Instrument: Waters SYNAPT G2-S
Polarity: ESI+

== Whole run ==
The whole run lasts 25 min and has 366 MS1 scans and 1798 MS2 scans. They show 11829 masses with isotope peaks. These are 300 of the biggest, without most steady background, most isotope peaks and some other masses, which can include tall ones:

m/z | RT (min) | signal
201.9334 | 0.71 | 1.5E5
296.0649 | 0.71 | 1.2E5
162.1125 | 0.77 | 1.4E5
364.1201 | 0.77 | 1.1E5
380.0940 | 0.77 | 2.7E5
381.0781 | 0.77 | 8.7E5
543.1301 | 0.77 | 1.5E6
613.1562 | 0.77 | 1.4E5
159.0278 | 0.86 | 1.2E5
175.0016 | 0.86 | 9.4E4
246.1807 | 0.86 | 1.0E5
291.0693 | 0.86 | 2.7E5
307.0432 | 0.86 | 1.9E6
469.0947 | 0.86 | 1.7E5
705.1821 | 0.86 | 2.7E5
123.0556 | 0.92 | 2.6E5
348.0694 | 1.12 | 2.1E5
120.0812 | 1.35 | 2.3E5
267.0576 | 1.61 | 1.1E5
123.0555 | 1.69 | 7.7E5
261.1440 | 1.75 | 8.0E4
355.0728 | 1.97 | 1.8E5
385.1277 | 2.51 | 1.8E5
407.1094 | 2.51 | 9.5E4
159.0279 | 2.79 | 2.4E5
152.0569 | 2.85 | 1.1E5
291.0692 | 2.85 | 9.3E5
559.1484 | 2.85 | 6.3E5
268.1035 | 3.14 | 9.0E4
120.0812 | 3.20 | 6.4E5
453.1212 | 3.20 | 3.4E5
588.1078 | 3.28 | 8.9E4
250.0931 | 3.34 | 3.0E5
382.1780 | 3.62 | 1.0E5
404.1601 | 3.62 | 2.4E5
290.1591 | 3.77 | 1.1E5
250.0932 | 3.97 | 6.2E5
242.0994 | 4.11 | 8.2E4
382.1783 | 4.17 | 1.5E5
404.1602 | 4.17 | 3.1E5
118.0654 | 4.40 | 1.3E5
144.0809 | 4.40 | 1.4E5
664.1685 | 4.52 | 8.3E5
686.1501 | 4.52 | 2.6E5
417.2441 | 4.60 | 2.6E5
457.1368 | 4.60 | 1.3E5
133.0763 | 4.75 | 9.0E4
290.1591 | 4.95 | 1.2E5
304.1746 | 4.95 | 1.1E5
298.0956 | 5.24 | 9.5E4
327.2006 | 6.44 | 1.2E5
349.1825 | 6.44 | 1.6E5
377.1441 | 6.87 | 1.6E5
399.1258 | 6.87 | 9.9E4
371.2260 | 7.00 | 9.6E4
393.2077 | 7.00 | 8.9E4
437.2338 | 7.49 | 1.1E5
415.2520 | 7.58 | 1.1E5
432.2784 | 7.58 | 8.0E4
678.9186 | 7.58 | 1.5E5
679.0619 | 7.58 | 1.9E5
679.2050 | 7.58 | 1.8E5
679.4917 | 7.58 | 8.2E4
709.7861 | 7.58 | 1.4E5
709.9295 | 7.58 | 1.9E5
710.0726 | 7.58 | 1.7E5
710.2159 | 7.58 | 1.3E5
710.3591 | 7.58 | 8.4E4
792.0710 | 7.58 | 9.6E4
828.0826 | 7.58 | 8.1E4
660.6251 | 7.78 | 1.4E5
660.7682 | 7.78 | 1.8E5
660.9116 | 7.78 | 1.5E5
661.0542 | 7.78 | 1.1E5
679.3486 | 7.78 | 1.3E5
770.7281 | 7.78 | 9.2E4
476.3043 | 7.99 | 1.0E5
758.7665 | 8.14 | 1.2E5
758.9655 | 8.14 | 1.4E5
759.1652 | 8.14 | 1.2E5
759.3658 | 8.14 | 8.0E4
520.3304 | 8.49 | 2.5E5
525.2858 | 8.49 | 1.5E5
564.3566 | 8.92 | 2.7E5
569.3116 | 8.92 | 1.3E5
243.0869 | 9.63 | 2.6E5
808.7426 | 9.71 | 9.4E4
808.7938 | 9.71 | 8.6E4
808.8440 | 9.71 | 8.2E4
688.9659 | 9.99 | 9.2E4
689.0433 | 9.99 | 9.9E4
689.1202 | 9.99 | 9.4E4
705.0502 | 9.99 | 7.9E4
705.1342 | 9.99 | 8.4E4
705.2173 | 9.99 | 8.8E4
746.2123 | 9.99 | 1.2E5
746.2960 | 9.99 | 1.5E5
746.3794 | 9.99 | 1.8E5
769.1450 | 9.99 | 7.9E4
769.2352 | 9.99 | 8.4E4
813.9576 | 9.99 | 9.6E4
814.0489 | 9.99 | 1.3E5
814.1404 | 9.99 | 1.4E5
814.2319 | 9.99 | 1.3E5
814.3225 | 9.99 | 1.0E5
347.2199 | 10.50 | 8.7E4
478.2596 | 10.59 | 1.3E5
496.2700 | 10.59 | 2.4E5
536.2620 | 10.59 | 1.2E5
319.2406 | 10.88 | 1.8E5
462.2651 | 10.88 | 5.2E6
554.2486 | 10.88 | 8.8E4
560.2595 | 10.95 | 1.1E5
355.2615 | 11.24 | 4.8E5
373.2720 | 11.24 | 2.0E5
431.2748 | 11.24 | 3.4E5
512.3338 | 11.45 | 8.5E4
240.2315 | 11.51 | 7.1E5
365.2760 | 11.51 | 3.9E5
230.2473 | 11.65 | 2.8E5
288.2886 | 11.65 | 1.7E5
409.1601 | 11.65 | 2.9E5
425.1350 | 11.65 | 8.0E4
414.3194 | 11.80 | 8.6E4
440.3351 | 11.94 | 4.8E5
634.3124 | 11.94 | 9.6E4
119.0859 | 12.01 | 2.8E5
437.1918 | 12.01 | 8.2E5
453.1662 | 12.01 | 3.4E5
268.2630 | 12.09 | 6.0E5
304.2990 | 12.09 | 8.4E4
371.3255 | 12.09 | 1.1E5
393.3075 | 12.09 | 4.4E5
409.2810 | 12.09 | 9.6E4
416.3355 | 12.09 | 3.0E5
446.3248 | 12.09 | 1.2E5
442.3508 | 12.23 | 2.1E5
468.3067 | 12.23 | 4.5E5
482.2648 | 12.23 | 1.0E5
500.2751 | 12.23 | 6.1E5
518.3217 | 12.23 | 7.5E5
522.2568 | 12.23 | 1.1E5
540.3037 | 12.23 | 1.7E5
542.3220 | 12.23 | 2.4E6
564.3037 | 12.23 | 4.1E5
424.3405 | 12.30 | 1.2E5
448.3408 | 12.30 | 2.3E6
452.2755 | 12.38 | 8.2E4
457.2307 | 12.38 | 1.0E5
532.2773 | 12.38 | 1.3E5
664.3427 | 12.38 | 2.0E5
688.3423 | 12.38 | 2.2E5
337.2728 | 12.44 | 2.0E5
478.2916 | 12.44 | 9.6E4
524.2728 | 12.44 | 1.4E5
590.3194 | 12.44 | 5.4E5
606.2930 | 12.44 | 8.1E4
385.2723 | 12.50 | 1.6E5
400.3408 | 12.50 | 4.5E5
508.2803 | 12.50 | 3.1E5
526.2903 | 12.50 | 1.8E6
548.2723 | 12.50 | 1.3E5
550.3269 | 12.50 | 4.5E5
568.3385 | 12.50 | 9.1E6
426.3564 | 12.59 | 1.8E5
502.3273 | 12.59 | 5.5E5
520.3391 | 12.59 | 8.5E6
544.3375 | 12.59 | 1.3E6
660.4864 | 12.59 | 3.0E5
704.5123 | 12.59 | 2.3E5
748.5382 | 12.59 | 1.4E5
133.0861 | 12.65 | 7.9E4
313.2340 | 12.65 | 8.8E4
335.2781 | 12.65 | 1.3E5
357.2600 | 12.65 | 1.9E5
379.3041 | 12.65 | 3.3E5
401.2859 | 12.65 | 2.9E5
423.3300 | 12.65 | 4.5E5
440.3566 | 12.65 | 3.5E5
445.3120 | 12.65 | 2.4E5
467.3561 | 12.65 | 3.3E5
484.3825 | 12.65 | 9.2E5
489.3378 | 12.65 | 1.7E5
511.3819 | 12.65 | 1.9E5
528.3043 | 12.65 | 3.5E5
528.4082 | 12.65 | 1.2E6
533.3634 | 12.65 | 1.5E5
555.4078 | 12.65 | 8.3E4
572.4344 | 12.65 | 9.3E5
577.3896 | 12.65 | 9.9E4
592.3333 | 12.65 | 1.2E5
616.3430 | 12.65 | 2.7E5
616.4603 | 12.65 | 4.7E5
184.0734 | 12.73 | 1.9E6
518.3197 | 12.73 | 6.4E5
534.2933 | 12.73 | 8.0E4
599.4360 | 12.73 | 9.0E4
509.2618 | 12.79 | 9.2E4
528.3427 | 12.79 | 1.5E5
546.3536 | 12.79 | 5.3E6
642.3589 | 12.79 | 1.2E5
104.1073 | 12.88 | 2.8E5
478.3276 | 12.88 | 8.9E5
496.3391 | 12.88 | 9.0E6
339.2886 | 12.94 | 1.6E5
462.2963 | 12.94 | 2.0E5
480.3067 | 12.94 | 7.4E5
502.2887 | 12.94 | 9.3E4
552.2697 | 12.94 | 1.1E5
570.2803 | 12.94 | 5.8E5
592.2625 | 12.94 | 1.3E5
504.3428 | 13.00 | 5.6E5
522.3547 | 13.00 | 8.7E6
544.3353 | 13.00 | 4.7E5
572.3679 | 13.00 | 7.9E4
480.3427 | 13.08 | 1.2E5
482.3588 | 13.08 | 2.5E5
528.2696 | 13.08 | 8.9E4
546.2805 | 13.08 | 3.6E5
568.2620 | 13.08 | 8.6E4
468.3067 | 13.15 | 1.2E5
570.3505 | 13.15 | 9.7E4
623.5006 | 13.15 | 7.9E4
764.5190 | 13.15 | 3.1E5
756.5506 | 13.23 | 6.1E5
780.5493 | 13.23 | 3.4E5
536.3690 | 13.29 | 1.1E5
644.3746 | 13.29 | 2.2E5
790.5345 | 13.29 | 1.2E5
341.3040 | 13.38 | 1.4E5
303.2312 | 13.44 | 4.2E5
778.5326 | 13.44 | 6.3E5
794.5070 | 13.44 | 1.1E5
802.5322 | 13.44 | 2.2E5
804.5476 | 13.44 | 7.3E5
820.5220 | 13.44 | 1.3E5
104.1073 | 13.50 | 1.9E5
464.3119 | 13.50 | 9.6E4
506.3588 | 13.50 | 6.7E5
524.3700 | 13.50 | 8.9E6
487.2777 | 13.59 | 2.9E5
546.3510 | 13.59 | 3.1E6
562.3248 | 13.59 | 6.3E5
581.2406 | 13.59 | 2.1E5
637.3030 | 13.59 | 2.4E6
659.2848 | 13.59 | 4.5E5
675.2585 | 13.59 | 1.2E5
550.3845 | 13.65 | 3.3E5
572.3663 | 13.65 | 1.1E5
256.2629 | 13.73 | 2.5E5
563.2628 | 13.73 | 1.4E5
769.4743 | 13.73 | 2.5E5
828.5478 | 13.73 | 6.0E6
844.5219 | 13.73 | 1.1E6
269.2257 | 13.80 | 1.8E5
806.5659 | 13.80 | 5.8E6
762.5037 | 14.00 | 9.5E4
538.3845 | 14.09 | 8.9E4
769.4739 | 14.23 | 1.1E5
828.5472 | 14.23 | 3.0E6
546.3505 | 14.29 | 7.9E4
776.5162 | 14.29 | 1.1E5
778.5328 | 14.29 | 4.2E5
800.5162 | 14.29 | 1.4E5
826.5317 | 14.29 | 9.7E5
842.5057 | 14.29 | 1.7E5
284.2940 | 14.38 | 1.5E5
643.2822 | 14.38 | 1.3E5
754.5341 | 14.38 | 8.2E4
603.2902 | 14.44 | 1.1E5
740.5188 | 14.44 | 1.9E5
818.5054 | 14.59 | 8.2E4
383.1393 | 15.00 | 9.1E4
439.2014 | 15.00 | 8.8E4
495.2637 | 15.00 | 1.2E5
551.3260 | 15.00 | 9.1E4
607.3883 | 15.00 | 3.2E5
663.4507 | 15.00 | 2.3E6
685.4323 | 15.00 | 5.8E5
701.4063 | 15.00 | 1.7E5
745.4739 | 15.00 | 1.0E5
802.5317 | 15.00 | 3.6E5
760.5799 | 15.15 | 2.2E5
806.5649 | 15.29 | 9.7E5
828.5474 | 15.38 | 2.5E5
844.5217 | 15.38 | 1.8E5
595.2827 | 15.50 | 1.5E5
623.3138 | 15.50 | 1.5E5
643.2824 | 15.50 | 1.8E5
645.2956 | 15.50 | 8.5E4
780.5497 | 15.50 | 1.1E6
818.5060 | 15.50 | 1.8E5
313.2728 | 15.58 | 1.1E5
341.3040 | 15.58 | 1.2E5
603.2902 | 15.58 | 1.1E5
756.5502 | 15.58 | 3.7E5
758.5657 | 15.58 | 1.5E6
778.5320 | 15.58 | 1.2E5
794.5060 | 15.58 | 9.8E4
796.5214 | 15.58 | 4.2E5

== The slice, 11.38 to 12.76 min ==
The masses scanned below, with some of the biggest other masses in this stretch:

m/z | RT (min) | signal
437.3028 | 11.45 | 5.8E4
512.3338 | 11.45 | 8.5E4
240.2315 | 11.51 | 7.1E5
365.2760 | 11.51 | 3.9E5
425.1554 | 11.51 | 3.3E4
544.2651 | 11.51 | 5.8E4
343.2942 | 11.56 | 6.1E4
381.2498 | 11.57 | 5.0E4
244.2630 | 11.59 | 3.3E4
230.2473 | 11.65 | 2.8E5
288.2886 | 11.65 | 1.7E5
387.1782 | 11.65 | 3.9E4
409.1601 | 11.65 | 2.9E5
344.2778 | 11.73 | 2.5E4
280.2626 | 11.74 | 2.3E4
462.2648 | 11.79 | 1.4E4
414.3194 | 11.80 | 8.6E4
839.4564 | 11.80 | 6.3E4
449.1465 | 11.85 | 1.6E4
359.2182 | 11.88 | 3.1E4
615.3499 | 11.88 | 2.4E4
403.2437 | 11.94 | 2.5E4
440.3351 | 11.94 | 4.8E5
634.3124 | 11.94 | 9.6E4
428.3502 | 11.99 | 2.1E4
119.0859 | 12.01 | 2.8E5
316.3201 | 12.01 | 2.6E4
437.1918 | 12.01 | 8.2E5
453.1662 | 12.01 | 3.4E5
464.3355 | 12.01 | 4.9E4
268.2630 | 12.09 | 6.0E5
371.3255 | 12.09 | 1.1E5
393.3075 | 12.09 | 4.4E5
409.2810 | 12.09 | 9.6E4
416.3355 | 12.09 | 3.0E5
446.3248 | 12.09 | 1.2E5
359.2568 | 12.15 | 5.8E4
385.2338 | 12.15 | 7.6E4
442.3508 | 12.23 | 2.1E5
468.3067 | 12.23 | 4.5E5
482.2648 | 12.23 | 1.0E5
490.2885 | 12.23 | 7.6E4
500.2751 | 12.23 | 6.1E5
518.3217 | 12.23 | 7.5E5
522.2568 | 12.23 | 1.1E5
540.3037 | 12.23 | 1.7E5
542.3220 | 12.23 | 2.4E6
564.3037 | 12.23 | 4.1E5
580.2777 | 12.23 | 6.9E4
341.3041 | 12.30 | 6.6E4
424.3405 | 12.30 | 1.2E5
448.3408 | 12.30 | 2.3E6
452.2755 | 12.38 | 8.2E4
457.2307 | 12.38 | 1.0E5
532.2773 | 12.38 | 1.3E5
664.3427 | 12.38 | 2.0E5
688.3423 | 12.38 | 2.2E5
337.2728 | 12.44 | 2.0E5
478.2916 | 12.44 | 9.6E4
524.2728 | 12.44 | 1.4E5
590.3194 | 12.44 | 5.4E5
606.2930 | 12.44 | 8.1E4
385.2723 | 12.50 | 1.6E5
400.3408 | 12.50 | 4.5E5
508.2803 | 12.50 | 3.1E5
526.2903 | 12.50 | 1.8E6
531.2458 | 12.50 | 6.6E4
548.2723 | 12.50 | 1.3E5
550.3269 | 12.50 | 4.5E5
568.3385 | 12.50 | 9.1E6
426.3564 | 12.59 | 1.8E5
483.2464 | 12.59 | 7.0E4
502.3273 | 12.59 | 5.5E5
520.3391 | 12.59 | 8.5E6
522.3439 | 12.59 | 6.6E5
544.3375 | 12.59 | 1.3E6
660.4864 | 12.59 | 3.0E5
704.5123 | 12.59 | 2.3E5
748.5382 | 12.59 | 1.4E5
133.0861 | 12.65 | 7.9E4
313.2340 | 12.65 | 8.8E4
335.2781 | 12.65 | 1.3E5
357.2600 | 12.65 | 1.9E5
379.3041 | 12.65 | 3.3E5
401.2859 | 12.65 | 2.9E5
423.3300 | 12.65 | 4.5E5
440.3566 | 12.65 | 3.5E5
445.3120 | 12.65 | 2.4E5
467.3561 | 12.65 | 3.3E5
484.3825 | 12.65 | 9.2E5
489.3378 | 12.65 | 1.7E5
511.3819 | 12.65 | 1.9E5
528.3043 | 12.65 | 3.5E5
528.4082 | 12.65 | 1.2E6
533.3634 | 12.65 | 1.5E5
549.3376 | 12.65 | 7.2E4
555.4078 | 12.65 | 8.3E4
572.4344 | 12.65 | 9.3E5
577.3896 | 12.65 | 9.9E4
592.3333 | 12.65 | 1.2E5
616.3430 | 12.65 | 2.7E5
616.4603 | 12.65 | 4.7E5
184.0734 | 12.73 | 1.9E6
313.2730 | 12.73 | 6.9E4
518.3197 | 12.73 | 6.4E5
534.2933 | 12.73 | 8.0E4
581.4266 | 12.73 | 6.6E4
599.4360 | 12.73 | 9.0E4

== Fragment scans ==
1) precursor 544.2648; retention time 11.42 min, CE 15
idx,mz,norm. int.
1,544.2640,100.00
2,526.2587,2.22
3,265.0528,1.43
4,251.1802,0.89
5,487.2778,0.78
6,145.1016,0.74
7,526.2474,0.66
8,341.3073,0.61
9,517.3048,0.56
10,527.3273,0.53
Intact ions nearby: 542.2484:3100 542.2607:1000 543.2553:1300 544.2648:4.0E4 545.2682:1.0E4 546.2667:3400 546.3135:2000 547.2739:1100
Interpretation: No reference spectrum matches. No formula scored well. Precursor loses H2O to 526.2587. Fragments with one fitting formula: 145.1016 C11H13+.

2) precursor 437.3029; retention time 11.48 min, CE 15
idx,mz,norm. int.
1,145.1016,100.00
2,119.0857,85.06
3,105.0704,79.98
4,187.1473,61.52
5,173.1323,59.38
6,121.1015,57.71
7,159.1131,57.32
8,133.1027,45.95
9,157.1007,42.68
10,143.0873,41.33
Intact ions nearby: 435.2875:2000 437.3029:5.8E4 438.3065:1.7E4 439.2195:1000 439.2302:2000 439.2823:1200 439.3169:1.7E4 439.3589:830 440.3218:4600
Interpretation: Tentative composition C29H41O3+.

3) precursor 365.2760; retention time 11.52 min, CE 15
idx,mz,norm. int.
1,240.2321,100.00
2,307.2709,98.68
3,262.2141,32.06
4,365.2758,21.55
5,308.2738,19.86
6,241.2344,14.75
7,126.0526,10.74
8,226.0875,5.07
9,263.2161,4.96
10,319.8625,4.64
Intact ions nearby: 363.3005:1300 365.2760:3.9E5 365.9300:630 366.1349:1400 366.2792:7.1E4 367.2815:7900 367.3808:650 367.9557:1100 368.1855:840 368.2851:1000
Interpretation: Lauramidopropyl betaine, CCCCCCCCCCCC(=O)NCCC[N+](C)(C)CC(=O)[O-] or a close isomer (C19H38N2O3, [M+Na]+). This scan alone may not settle the call. Estimated probability 0.93.
Peak formulas, by exact mass: 126.0526 C4H9NNaO2+ | 240.2321 C15H30NO+ | 262.2141 C15H29NNaO+ | 307.2709 C17H36N2NaO+ (loss of C2H2O2) | 365.2758 precursor

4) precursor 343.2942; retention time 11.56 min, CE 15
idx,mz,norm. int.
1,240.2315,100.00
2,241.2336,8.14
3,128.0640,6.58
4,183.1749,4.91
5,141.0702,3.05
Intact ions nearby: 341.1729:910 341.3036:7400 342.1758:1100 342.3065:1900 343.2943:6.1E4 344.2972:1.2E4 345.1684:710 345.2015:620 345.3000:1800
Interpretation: The ion is C19H39N2O3+. Estimated probability 0.98. Class: Carboxylic acids and derivatives. This scan alone may not settle the call.
Peak formulas, by exact mass: 183.1749 C12H23O+ | 240.2315 C15H30NO+

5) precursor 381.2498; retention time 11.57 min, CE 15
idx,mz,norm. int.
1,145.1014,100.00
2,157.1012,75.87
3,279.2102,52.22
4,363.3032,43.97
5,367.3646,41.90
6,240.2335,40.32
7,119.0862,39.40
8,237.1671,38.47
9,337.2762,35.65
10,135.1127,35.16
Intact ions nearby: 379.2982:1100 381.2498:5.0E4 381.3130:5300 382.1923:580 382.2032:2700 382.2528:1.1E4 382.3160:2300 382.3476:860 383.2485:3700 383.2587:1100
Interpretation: Tentative composition C19H38KN2O3+. This ion alone may not settle the call.

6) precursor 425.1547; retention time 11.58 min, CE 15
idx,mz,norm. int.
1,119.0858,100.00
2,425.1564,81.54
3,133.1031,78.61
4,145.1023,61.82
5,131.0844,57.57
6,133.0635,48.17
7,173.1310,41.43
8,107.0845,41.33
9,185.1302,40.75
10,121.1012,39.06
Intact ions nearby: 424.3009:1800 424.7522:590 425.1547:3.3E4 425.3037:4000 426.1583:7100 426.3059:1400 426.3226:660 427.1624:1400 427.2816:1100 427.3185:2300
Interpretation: Tentative composition C22H26NaO7+. This scan alone may not settle the call. Estimated probability 0.78.
Peak formulas, by exact mass: 119.0858 C9H11+ | 121.1012 C9H13+ | 133.0635 C7H10NaO+ | 145.1023 C11H13+ | 425.1564 precursor

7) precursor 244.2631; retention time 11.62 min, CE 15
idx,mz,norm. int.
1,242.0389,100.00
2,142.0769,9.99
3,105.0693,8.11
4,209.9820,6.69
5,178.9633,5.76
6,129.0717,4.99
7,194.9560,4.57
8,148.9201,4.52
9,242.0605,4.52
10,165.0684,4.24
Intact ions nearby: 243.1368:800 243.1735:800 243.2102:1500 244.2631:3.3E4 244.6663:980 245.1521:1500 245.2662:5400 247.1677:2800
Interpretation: Tentative composition C15H34NO+. This scan alone may not settle the call. Much of the strong signal is not assigned to this ion.

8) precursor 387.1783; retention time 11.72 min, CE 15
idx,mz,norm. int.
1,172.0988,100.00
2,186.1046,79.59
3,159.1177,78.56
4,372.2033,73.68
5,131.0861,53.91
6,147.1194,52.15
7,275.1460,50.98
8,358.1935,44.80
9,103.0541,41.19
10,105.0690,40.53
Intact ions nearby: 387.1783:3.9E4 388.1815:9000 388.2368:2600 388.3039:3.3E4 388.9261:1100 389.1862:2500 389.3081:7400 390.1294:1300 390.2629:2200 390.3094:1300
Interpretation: Tentative composition C22H27O6+. Much of the strong signal is not assigned to this ion.

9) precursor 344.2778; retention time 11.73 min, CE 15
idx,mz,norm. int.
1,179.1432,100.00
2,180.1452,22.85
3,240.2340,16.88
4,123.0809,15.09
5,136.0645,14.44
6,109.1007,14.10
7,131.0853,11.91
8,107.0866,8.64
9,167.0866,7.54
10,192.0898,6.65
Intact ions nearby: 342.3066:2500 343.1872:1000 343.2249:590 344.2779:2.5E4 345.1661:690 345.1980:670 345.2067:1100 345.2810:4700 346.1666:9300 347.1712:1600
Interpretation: Tentative composition C19H38NO4+. Estimated probability 0.77.
Peak formulas, by exact mass: 107.0866 C8H11+ | 109.1007 C8H13+ | 123.0809 C8H11O+ | 131.0853 C10H11+ | 179.1432 C12H19O+

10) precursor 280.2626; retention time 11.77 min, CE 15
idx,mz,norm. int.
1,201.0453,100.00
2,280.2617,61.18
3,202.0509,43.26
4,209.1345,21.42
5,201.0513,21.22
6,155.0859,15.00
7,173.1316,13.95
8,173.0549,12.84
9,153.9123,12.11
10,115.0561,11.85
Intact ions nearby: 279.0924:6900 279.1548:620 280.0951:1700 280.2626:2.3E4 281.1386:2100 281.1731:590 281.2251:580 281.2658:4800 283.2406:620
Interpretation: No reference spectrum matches. No formula scored well.

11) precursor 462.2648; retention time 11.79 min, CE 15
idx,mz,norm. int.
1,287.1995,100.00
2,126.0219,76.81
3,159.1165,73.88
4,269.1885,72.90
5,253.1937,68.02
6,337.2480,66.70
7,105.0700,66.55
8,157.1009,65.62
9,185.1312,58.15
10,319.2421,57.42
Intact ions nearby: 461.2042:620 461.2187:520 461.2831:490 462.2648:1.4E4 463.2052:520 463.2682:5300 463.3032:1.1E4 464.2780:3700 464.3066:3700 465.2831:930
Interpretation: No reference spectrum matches. No formula scored well. Fragments with one fitting formula: 159.1165 C12H15+, 157.1009 C12H13+, 105.0700 C8H9+.

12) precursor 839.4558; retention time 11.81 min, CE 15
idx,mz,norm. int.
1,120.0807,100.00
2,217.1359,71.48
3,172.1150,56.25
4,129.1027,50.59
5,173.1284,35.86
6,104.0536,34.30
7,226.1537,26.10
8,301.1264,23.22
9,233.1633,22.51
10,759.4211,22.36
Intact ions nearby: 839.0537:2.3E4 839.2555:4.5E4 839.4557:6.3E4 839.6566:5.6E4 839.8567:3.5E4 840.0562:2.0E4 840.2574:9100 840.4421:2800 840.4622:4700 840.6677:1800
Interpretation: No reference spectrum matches. No formula scored well. Fragments with one fitting formula: 129.1027 C6H13N2O+, 120.0807 C8H10N+. The spectrum may be mixed.

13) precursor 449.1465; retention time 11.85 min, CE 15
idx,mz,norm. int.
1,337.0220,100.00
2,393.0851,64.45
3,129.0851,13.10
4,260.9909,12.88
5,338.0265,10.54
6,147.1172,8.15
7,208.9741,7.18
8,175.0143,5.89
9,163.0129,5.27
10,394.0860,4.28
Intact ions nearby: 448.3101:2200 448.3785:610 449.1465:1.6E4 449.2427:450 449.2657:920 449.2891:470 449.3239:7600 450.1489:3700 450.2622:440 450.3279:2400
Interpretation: Tentative composition C19H31O8P2+. This scan alone may not settle the call.

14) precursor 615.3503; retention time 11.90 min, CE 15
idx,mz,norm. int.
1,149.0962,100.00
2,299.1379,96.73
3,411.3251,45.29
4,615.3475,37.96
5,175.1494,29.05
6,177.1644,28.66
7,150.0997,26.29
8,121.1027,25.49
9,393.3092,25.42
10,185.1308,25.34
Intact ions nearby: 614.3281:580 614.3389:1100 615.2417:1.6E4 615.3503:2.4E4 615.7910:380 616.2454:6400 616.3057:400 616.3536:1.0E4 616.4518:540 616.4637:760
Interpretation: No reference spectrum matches. No formula scored well.

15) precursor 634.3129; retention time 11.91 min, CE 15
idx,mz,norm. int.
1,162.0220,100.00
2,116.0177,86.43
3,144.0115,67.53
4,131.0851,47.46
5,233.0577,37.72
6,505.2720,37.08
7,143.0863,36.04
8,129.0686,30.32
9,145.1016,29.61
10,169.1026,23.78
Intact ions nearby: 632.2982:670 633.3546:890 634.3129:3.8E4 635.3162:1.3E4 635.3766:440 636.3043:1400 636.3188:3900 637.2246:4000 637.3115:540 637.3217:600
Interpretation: Tentative composition C32H48N3O8S+. Estimated probability 0.58.
Peak formulas, by exact mass: 131.0851 C10H11+ | 143.0863 C11H11+ | 144.0115 C5H6NO2S+ | 145.1016 C11H13+ | 162.0220 C5H8NO3S+

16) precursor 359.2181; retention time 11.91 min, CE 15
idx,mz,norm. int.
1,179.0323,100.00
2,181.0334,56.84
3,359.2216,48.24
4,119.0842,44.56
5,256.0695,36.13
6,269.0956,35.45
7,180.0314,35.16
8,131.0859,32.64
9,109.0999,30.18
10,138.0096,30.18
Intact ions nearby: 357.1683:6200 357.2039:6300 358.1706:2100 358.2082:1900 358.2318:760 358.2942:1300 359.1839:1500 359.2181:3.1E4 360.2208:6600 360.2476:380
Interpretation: Tentative composition C20H32NaO4+. Much of the strong signal is not assigned to this ion.

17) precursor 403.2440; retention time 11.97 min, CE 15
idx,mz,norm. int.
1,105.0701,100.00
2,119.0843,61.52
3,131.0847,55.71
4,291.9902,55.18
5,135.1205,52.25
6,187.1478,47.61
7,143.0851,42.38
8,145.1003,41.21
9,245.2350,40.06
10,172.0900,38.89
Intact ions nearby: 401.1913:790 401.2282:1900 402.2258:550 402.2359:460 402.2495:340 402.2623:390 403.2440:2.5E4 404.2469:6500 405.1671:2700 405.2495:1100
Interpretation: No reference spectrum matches. No formula scored well. Fragments with one fitting formula: 143.0851 C11H11+, 105.0701 C8H9+.

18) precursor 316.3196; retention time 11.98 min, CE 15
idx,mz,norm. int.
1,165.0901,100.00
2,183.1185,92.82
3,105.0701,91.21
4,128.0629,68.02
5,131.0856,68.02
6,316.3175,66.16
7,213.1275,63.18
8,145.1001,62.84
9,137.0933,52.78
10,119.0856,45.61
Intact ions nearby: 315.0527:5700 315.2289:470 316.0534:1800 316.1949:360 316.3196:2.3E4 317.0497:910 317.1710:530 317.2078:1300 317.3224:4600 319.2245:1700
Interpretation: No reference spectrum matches. No formula scored well. Fragments with one fitting formula: 105.0701 C8H9+.

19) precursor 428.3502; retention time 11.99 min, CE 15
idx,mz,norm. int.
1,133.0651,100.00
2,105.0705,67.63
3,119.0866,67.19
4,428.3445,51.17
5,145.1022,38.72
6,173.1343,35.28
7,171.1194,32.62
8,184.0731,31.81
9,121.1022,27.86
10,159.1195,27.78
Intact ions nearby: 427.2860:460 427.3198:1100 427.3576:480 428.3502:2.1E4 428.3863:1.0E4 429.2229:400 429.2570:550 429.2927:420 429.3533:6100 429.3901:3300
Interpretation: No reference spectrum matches. No formula scored well. Fragments with one fitting formula: 145.1022 C11H13+, 105.0705 C8H9+.

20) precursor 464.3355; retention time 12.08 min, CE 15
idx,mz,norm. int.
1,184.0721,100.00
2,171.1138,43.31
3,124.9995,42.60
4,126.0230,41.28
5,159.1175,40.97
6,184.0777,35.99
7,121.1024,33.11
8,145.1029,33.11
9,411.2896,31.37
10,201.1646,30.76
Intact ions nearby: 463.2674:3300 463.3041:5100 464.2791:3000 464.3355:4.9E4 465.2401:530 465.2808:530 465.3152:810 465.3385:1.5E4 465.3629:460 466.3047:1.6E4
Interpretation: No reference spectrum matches. No formula scored well. Fragments with one fitting formula: 159.1175 C12H15+.

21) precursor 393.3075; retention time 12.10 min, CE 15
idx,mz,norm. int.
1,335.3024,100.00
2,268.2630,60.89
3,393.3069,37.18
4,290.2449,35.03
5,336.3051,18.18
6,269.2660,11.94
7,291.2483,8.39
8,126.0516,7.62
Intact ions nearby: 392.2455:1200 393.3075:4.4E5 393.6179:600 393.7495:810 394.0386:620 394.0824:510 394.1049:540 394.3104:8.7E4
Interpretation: [M+Na]+ of C21H42N2O3; a weak lead is Myristamidopropyl betaine, CCCCCCCCCCCCCC(=O)NCCC[N+](C)(C)CC(=O)[O-] or something close to it. Estimated probability 0.51.
Peak formulas, by exact mass: 268.2630 C17H34NO+ | 290.2449 C17H33NNaO+ | 335.3024 C19H40N2NaO+ (loss of C2H2O2) | 393.3069 precursor

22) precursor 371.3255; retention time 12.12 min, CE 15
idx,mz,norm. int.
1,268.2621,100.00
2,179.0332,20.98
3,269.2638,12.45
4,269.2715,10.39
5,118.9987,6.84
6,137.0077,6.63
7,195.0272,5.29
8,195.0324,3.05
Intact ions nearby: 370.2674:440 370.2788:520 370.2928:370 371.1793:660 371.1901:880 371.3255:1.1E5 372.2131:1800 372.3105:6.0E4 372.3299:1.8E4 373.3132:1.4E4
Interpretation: Comes out with scan 21, and together they fit one molecule, C21H42N2O3, as [M+Na]+ there and [M+H]+ here. The ion is then C21H43N2O3+.

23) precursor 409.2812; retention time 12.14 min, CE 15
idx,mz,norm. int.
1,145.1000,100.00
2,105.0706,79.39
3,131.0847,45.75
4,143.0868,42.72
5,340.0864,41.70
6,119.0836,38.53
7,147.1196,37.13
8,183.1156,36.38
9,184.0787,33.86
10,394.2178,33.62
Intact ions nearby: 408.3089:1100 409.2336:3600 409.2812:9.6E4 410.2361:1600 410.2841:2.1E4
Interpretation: Appears at about the same time as scan 21, and together they fit one molecule, C21H42N2O3, as [M+Na]+ there and [M+K]+ here. That would make the ion C21H42KN2O3+.

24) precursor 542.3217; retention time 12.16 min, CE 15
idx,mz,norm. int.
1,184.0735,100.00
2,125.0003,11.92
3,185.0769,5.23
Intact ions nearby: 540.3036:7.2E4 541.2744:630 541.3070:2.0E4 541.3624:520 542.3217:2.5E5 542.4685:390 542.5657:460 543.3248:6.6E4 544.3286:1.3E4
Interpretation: Probably LPC 20:5, C28H48NO7P, as [M+H]+. Estimated probability 0.84.
Peak formulas, by exact mass: 125.0003 C2H6O4P+ | 184.0735 C5H15NO4P+

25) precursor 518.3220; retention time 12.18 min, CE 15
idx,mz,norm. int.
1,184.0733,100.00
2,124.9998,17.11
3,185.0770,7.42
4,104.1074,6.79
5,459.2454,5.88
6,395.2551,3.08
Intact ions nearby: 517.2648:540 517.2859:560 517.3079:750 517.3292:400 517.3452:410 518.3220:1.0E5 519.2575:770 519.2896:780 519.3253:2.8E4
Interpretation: [M+H]+ of LPC 18:3, C26H48NO7P (rule-based lipid annotation).
Peak formulas, by exact mass: 104.1074 C5H14NO+ | 124.9998 C2H6O4P+ | 184.0733 C5H15NO4P+

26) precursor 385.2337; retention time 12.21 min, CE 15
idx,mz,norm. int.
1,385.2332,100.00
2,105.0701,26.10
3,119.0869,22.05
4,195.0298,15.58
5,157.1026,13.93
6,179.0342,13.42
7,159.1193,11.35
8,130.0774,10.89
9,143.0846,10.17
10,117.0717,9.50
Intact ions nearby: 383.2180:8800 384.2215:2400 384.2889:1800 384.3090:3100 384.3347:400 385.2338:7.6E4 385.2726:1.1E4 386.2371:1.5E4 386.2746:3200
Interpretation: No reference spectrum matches. No formula scored well. Fragments with one fitting formula: 105.0701 C8H9+.

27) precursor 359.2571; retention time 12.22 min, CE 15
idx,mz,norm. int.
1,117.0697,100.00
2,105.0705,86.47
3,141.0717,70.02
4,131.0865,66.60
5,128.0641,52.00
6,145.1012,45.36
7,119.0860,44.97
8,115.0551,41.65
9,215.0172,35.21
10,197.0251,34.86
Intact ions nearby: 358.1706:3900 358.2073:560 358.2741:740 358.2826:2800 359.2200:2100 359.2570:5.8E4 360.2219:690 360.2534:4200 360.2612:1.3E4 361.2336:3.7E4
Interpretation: Tentative composition C23H35O3+. May be an in-source fragment.

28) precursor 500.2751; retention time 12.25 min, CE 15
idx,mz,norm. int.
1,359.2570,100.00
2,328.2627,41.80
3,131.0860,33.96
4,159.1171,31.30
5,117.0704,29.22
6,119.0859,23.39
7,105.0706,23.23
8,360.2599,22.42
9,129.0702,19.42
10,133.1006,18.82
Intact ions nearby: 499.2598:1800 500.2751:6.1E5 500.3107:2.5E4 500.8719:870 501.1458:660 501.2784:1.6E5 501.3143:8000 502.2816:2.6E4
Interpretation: Level 3: LPE 20:5 | C25H42NO7P | [M+H]+.
Peak formulas, by exact mass: 105.0706 C8H9+ | 117.0704 C9H9+ | 119.0859 C9H11+ | 129.0702 C10H9+ | 131.0860 C10H11+ | 133.1006 C10H13+ | 159.1171 C12H15+ | 328.2627 C22H34NO+ | 359.2570 C23H35O3+

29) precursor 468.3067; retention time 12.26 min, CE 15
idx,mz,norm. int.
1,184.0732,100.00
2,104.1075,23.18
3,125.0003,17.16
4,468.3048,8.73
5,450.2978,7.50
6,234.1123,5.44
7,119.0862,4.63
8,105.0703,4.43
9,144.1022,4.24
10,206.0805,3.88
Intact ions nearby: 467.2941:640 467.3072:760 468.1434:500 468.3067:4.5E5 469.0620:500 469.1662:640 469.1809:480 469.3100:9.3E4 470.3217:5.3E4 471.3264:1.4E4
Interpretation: lysophosphatidylcholine; LPC 14:0; C22H46NO7P; [M+H]+.
Peak formulas, by exact mass: 104.1075 C5H14NO+ | 105.0703 C8H9+ | 119.0862 C9H11+ | 125.0003 C2H6O4P+ | 144.1022 C7H14NO2+ | 184.0732 C5H15NO4P+ | 234.1123 C13H16NO3+ | 450.2978 C22H45NO6P+ (loss of H2O) | 468.3048 precursor

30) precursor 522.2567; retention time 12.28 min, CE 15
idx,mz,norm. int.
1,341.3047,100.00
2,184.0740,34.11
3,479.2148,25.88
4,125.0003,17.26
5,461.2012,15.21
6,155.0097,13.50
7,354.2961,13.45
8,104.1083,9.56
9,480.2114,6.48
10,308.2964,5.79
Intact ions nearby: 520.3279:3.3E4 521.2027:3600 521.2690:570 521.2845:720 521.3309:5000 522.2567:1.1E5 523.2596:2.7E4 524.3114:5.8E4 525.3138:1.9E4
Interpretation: Comes out with scan 28, and the two masses fit one molecule, C25H42NO7P, as [M+H]+ there and [M+Na]+ here. Probably LPE 20:5, C25H42NO7P, as [M+Na]+. This ion alone may not settle the call. Estimated probability 0.72.
Peak formulas, by exact mass: 308.2964 C20H38NO+ | 341.3047 C21H41O3+ | 480.2114 C22H36NNaO7P+ (loss of C3H6)

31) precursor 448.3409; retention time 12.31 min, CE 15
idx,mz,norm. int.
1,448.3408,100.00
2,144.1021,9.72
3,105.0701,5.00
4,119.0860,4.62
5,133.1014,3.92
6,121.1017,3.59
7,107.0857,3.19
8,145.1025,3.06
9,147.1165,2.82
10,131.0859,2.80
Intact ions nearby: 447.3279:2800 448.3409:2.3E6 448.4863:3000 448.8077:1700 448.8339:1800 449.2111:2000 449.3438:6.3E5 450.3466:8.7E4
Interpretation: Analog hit: FA 20:4 amide of gamma-aminobutyric acid | [M+H]+ | delta +58.0419 | +C3H6O. That gives C27H45NO4 ([M+H]+). Treat the relationship as a lead only.
Peak formulas, by exact mass: 105.0701 C8H9+ | 107.0857 C8H11+ | 119.0860 C9H11+ | 121.1017 C9H13+ | 131.0859 C10H11+ | 133.1014 C10H13+ | 144.1021 C7H14NO2+ | 147.1165 C11H15+ | 448.3408 precursor

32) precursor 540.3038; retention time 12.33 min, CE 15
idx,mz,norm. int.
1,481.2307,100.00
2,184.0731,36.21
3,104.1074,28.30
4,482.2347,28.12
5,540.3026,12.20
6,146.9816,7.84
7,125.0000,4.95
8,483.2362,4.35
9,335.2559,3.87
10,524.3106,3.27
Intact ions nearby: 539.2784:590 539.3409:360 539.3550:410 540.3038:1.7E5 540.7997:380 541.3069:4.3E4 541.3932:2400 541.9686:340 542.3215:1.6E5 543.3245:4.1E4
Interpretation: Elutes with scan 25, and together they fit one molecule, C26H48NO7P, as [M+H]+ there and [M+Na]+ here. So this ion is probably C26H48NNaO7P+.

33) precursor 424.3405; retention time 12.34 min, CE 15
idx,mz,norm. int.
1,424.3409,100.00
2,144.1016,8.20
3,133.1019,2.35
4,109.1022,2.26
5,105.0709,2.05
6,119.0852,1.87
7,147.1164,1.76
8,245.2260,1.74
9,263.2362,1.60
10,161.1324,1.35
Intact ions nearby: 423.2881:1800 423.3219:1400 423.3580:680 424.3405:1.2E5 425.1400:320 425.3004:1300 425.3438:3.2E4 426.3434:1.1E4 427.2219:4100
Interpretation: The ion is C25H46NO4+. Estimated probability 1.00. Class: Fatty Acyls.
Peak formulas, by exact mass: 105.0709 C8H9+ | 109.1022 C8H13+ | 119.0852 C9H11+ | 133.1019 C10H13+ | 144.1016 C7H14NO2+ | 147.1164 C11H15+ | 161.1324 C12H17+ | 245.2260 C18H29+ | 263.2362 C18H31O+ | 424.3409 precursor

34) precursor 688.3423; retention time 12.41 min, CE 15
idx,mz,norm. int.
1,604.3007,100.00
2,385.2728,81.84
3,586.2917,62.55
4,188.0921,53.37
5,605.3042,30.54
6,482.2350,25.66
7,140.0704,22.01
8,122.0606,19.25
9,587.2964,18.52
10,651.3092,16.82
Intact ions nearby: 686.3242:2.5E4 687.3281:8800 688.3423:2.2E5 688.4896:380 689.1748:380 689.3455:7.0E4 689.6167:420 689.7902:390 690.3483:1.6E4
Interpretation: [M+H]+ of C33H54NO12P; a weak lead is CCC=CCC=CCC=CCC=CCC=CCC=CCCC(=O)OC(CO)COP(=O)(O)OCCNCC1(O)OCC(O)C(O)C1O or something close to it. Estimated probability 0.51.
Peak formulas, by exact mass: 122.0606 C7H8NO+ | 140.0704 C7H10NO2+ | 188.0921 C8H14NO4+ | 482.2350 C17H41NO12P+ | 586.2917 C32H45NO7P+ | 604.3007 C29H49O11P+•
Possible structures for C33H54NO12P [M+H]+ (probability): CCC=CCC=CCC=CCC=CCC=CCC=CCCC(=O)OC(CO)COP(=O)(O)OCCNCC1(O)OCC(O)C(O)C1O, p=0.37 | CCC=CCC=CCC=CCC=CCC=CCC=CCCC(=O)OCC(O)COP(=O)(O)OCCNCC1(O)OCC(O)C(O)C1O, p=0.33 | other, p=0.30

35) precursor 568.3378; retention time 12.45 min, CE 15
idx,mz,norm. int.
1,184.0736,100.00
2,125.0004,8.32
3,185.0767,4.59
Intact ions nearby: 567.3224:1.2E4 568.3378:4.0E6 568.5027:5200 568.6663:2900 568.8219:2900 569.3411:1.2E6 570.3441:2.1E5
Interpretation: Probably LPC 22:6, C30H50NO7P, as [M+H]+. Estimated probability 0.83.
Peak formulas, by exact mass: 125.0004 C2H6O4P+ | 184.0736 C5H15NO4P+

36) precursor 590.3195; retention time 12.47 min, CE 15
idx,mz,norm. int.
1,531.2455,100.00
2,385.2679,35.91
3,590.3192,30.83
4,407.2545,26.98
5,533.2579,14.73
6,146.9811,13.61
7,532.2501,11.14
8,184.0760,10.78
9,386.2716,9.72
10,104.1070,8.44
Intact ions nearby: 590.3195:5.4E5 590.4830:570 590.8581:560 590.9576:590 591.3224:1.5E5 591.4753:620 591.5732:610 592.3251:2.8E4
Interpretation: Elutes with scan 35, and together they fit one molecule, C30H50NO7P, as [M+H]+ there and [M+Na]+ here. The ion is then C30H50NNaO7P+.

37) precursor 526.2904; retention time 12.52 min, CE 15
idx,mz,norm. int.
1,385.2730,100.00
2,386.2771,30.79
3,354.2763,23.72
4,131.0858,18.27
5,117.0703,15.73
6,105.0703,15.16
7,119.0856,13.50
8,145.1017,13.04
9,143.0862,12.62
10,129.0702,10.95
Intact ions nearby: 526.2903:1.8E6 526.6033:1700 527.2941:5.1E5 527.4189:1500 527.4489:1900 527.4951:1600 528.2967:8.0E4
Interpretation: Lipid: LPE 22:6 (C27H44NO7P, [M+H]+). Double-bond position and branching are not determined.
Peak formulas, by exact mass: 105.0703 C8H9+ | 117.0703 C9H9+ | 119.0856 C9H11+ | 129.0702 C10H9+ | 131.0858 C10H11+ | 143.0862 C11H11+ | 145.1017 C11H13+

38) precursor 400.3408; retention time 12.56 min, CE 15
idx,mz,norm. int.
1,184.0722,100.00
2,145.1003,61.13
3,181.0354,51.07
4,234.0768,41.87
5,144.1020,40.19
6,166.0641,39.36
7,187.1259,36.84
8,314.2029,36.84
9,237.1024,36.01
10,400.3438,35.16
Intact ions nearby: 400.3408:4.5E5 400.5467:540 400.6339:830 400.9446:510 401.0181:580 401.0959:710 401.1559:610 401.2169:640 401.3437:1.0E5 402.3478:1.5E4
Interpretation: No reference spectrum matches. No formula scored well. Fragments with one fitting formula: 144.1020 C7H14NO2+.

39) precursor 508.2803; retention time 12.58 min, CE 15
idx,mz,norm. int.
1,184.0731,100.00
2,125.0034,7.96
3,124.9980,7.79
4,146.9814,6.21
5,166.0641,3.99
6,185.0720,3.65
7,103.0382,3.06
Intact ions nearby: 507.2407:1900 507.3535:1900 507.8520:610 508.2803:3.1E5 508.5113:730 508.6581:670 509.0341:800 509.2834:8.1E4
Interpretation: Tentative composition C27H43NO6P+. This ion alone may not settle the call. Estimated probability 0.83.
Peak formulas, by exact mass: 184.0731 C5H15NO4P+

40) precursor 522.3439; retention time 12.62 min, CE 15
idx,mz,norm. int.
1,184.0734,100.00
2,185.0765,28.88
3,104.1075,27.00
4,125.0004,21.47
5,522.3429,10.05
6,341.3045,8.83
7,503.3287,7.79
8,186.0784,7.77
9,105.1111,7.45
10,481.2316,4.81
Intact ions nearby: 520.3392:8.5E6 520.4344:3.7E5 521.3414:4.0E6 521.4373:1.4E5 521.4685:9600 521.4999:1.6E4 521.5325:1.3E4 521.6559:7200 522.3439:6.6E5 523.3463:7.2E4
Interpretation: Probably LPC 18:2, C26H50NO7P, as [M+H]+. The selected precursor is its M+2 isotope peak. Estimated probability 0.75.

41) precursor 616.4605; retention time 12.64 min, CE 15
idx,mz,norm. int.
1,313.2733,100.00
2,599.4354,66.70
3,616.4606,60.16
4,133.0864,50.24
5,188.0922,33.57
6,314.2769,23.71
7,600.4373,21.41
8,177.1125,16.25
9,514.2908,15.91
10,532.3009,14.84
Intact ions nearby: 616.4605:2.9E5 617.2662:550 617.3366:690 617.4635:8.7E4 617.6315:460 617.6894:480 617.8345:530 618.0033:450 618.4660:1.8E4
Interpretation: Tentative composition C30H66NO11+. Estimated probability 0.56.
Peak formulas, by exact mass: 133.0864 C6H13O3+ | 177.1125 C8H17O4+ | 188.0922 C8H14NO4+ | 313.2733 C19H37O3+ | 599.4354 C30H63O11+ (loss of NH3) | 616.4606 precursor

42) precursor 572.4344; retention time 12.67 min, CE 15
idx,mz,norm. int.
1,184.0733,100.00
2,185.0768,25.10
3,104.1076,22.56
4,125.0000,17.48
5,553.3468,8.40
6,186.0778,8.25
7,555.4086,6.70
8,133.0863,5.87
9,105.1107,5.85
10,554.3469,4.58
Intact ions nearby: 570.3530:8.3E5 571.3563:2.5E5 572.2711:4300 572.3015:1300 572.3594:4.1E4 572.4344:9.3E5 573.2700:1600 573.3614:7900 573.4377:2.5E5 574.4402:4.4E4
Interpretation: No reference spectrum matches. No formula scored well. Fragments with one fitting formula: 133.0863 C6H13O3+, 104.1076 C5H14NO+.

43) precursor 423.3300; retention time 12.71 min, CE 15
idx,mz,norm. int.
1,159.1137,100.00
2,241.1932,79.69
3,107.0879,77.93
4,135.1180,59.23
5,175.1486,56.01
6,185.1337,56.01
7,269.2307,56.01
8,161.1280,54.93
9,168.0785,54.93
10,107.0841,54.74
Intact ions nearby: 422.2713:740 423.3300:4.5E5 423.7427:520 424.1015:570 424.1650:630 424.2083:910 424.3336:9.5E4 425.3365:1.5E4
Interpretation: Tentative composition C22H47O7+. This ion alone may not settle the call. Much of the strong signal is not assigned to this ion.

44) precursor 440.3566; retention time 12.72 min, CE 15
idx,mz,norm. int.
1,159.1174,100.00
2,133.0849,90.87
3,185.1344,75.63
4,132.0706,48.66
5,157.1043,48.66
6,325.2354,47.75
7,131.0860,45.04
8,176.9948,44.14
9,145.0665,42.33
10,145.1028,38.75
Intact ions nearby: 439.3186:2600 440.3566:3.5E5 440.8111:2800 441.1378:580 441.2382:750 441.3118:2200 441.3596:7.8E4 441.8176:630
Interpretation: Tentative composition C22H50NO7+. This scan alone may not settle the call. Much of the strong signal is not assigned to this ion.

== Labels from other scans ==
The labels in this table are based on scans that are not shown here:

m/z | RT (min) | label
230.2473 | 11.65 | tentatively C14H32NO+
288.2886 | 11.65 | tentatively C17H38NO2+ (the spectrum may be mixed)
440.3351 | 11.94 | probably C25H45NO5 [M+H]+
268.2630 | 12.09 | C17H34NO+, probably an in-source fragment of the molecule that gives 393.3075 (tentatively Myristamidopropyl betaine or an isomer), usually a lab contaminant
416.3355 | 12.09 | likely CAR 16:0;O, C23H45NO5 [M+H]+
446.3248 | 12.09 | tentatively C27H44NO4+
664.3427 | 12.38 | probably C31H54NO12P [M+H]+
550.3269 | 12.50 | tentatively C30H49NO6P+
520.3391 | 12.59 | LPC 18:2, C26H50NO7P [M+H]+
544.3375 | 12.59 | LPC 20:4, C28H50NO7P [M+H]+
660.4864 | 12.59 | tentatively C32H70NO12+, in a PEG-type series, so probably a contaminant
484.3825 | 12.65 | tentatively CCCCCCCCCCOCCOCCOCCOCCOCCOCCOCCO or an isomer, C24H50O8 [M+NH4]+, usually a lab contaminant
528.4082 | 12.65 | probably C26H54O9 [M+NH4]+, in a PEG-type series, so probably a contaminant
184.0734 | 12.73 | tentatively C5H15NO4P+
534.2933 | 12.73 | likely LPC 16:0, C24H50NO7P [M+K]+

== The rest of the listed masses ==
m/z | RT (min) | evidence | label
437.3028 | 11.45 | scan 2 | tentatively C29H41O3+
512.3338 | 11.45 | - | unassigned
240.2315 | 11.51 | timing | probably an in-source fragment of the molecule that gives 365.2760 (likely Lauramidopropyl betaine or an isomer), usually a lab contaminant
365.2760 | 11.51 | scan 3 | likely Lauramidopropyl betaine or an isomer, C19H38N2O3 [M+Na]+, usually a lab contaminant
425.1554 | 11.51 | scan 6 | tentatively C22H26NaO7+
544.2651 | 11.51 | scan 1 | unassigned
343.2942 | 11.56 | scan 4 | probably C19H39N2O3+
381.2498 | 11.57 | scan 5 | tentatively C19H38KN2O3+
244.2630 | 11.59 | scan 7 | tentatively C15H34NO+ (the spectrum may be mixed)
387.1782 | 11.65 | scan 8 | tentatively C22H27O6+ (the spectrum may be mixed)
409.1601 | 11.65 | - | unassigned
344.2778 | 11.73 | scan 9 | tentatively C19H38NO4+
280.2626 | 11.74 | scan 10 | unassigned
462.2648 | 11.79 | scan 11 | unassigned
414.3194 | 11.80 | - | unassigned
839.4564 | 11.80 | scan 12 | unassigned
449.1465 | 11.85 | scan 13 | tentatively C19H31O8P2+
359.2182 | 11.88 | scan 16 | tentatively C20H32NaO4+ (the spectrum may be mixed)
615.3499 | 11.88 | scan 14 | unassigned
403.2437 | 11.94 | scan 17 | unassigned
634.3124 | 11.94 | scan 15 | tentatively C32H48N3O8S+
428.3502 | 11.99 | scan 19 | unassigned
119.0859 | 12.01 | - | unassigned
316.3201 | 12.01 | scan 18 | unassigned
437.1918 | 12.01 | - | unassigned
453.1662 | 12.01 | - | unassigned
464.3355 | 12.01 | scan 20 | unassigned
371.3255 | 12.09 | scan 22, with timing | probably [M+H]+ of the molecule that gives 393.3075 (tentatively Myristamidopropyl betaine or an isomer), usually a lab contaminant
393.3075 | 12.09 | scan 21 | tentatively Myristamidopropyl betaine or an isomer, C21H42N2O3 [M+Na]+, usually a lab contaminant
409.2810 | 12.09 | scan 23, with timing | probably [M+K]+ of the molecule that gives 393.3075 (tentatively Myristamidopropyl betaine or an isomer), usually a lab contaminant
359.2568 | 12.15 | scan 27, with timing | C23H35O3+, probably an in-source fragment of the molecule that gives 500.2751 (LPE 20:5)
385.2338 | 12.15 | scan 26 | unassigned
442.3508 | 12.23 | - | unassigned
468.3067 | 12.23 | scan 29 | LPC 14:0, C22H46NO7P [M+H]+
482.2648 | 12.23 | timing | probably [M+H-H2O]+ of the molecule that gives 500.2751 (LPE 20:5)
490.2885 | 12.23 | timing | probably [M+Na]+ of the molecule that gives 468.3067 (LPC 14:0)
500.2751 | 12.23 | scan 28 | LPE 20:5, C25H42NO7P [M+H]+
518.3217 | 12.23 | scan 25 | LPC 18:3, C26H48NO7P [M+H]+
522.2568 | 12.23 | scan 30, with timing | probably [M+Na]+ of the molecule that gives 500.2751 (LPE 20:5)
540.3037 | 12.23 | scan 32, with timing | probably [M+Na]+ of the molecule that gives 518.3217 (LPC 18:3)
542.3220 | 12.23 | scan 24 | likely LPC 20:5, C28H48NO7P [M+H]+
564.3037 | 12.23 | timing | probably [M+Na]+ of the molecule that gives 542.3220 (likely LPC 20:5)
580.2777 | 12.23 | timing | probably [M+K]+ of the molecule that gives 542.3220 (likely LPC 20:5)
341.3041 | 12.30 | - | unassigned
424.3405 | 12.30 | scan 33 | C25H46NO4+
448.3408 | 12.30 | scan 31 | probably C27H45NO4 [M+H]+
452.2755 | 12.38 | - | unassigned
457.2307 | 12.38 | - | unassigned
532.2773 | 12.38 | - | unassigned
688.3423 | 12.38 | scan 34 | tentatively CCC=CCC=CCC=CCC=CCC=CCC=CCCC(=O)OC(CO)COP(=O)(O)OCCNCC1(O)OCC(O)C(O)C1O or an isomer, C33H54NO12P [M+H]+
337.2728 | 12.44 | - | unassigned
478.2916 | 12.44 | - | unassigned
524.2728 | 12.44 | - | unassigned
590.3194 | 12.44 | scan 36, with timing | probably [M+Na]+ of the molecule that gives 568.3385 (likely LPC 22:6)
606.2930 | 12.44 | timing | probably [M+K]+ of the molecule that gives 568.3385 (likely LPC 22:6)
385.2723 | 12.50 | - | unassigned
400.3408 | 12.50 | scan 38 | unassigned
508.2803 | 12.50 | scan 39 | tentatively C27H43NO6P+
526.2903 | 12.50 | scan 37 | LPE 22:6, C27H44NO7P [M+H]+
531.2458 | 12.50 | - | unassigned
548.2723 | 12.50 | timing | probably [M+Na]+ of the molecule that gives 526.2903 (LPE 22:6)
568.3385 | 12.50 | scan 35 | likely LPC 22:6, C30H50NO7P [M+H]+
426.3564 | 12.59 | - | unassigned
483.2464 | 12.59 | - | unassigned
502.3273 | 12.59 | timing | probably [M+H-H2O]+ of the molecule that gives 520.3391 (LPC 18:2)
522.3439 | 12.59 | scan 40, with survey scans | probably an isotope peak of 520.3391
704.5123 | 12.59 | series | probably an ethoxylated polymer, in a series 44.026 Da apart in neutral mass
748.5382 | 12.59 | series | probably an ethoxylated polymer, in a series 44.026 Da apart in neutral mass
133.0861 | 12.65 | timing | probably an in-source fragment of the molecule that gives 616.4603 (tentatively C30H66NO11+), in a PEG-type series, so probably a contaminant
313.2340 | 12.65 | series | probably an ethoxylated polymer, in a series 44.026 Da apart in neutral mass
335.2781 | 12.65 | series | probably an ethoxylated polymer, in a series 44.026 Da apart in neutral mass
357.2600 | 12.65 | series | probably an ethoxylated polymer, in a series 44.026 Da apart in neutral mass
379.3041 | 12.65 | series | probably an ethoxylated polymer, in a series 44.026 Da apart in neutral mass
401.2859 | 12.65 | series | probably an ethoxylated polymer, in a series 44.026 Da apart in neutral mass
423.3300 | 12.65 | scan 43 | tentatively C22H47O7+ (the spectrum may be mixed), in a PEG-type series, so probably a contaminant
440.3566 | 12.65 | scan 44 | tentatively C22H50NO7+ (the spectrum may be mixed), in a PEG-type series, so probably a contaminant
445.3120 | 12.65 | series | probably an ethoxylated polymer, in a series 44.026 Da apart in neutral mass
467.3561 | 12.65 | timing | probably [M+H]+ of the molecule that gives 484.3825 (tentatively CCCCCCCCCCOCCOCCOCCOCCOCCOCCOCCO or an isomer), usually a lab contaminant
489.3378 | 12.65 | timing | probably [M+Na]+ of the molecule that gives 484.3825 (tentatively CCCCCCCCCCOCCOCCOCCOCCOCCOCCOCCO or an isomer), usually a lab contaminant
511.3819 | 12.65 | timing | probably [M+H]+ of the molecule that gives 528.4082 (C26H54O9), in a PEG-type series, so probably a contaminant
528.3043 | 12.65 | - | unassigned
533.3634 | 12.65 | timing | probably [M+Na]+ of the molecule that gives 528.4082 (C26H54O9), in a PEG-type series, so probably a contaminant
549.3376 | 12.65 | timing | probably [M+K]+ of the molecule that gives 528.4082 (C26H54O9), in a PEG-type series, so probably a contaminant
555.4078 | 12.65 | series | probably an ethoxylated polymer, in a series 44.026 Da apart in neutral mass
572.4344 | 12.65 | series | probably an ethoxylated polymer, in a series 44.026 Da apart in neutral mass
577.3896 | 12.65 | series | probably an ethoxylated polymer, in a series 44.026 Da apart in neutral mass
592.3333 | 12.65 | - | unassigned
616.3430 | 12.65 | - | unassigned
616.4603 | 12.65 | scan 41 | tentatively C30H66NO11+, in a PEG-type series, so probably a contaminant
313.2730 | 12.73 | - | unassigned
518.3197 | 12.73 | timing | probably [M+Na]+ of the molecule that gives 534.2933 (likely LPC 16:0)
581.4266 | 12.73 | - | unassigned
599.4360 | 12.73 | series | probably an ethoxylated polymer, in a series 44.026 Da apart in neutral mass

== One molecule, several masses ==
- At 11.51 min, 2 masses probably come from one molecule, likely Lauramidopropyl betaine or an isomer (C19H38N2O3), usually a lab contaminant: 365.2760 [M+Na]+ and 240.2315 fragment.
- At 12.09 min, 4 masses probably come from one molecule, tentatively Myristamidopropyl betaine or an isomer (C21H42N2O3), usually a lab contaminant: 393.3075 [M+Na]+, 371.3255 [M+H]+, 409.2810 [M+K]+ and 268.2630 fragment.
- At 12.23 min, 3 masses probably come from one molecule, likely LPC 20:5 (C28H48NO7P): 542.3220 [M+H]+, 564.3037 [M+Na]+ and 580.2777 [M+K]+.
- At 12.23 min, 2 masses probably come from one molecule, LPC 18:3 (C26H48NO7P): 518.3217 [M+H]+ and 540.3037 [M+Na]+.
- At 12.23 min, 4 masses probably come from one molecule, LPE 20:5 (C25H42NO7P): 500.2751 [M+H]+, 522.2568 [M+Na]+, 482.2648 [M+H-H2O]+ and 359.2568 fragment.
- At 12.23 min, 2 masses probably come from one molecule, LPC 14:0 (C22H46NO7P): 468.3067 [M+H]+ and 490.2885 [M+Na]+.
- At 12.50 min, 3 masses probably come from one molecule, likely LPC 22:6 (C30H50NO7P): 568.3385 [M+H]+, 590.3194 [M+Na]+ and 606.2930 [M+K]+.
- At 12.50 min, 2 masses probably come from one molecule, LPE 22:6 (C27H44NO7P): 526.2903 [M+H]+ and 548.2723 [M+Na]+.
- At 12.59 min, 2 masses probably come from one molecule, LPC 18:2 (C26H50NO7P): 520.3391 [M+H]+ and 502.3273 [M+H-H2O]+.
- At 12.65 min, 3 masses probably come from one molecule, tentatively CCCCCCCCCCOCCOCCOCCOCCOCCOCCOCCO or an isomer (C24H50O8), usually a lab contaminant: 484.3825 [M+NH4]+, 467.3561 [M+H]+ and 489.3378 [M+Na]+.
- At 12.65 min, 4 masses probably come from one molecule, C26H54O9, in a PEG-type series, so probably a contaminant: 528.4082 [M+NH4]+, 511.3819 [M+H]+, 533.3634 [M+Na]+ and 549.3376 [M+K]+.
- At 12.73 min, 2 masses probably come from one molecule, likely LPC 16:0 (C24H50NO7P): 534.2933 [M+K]+ and 518.3197 [M+Na]+.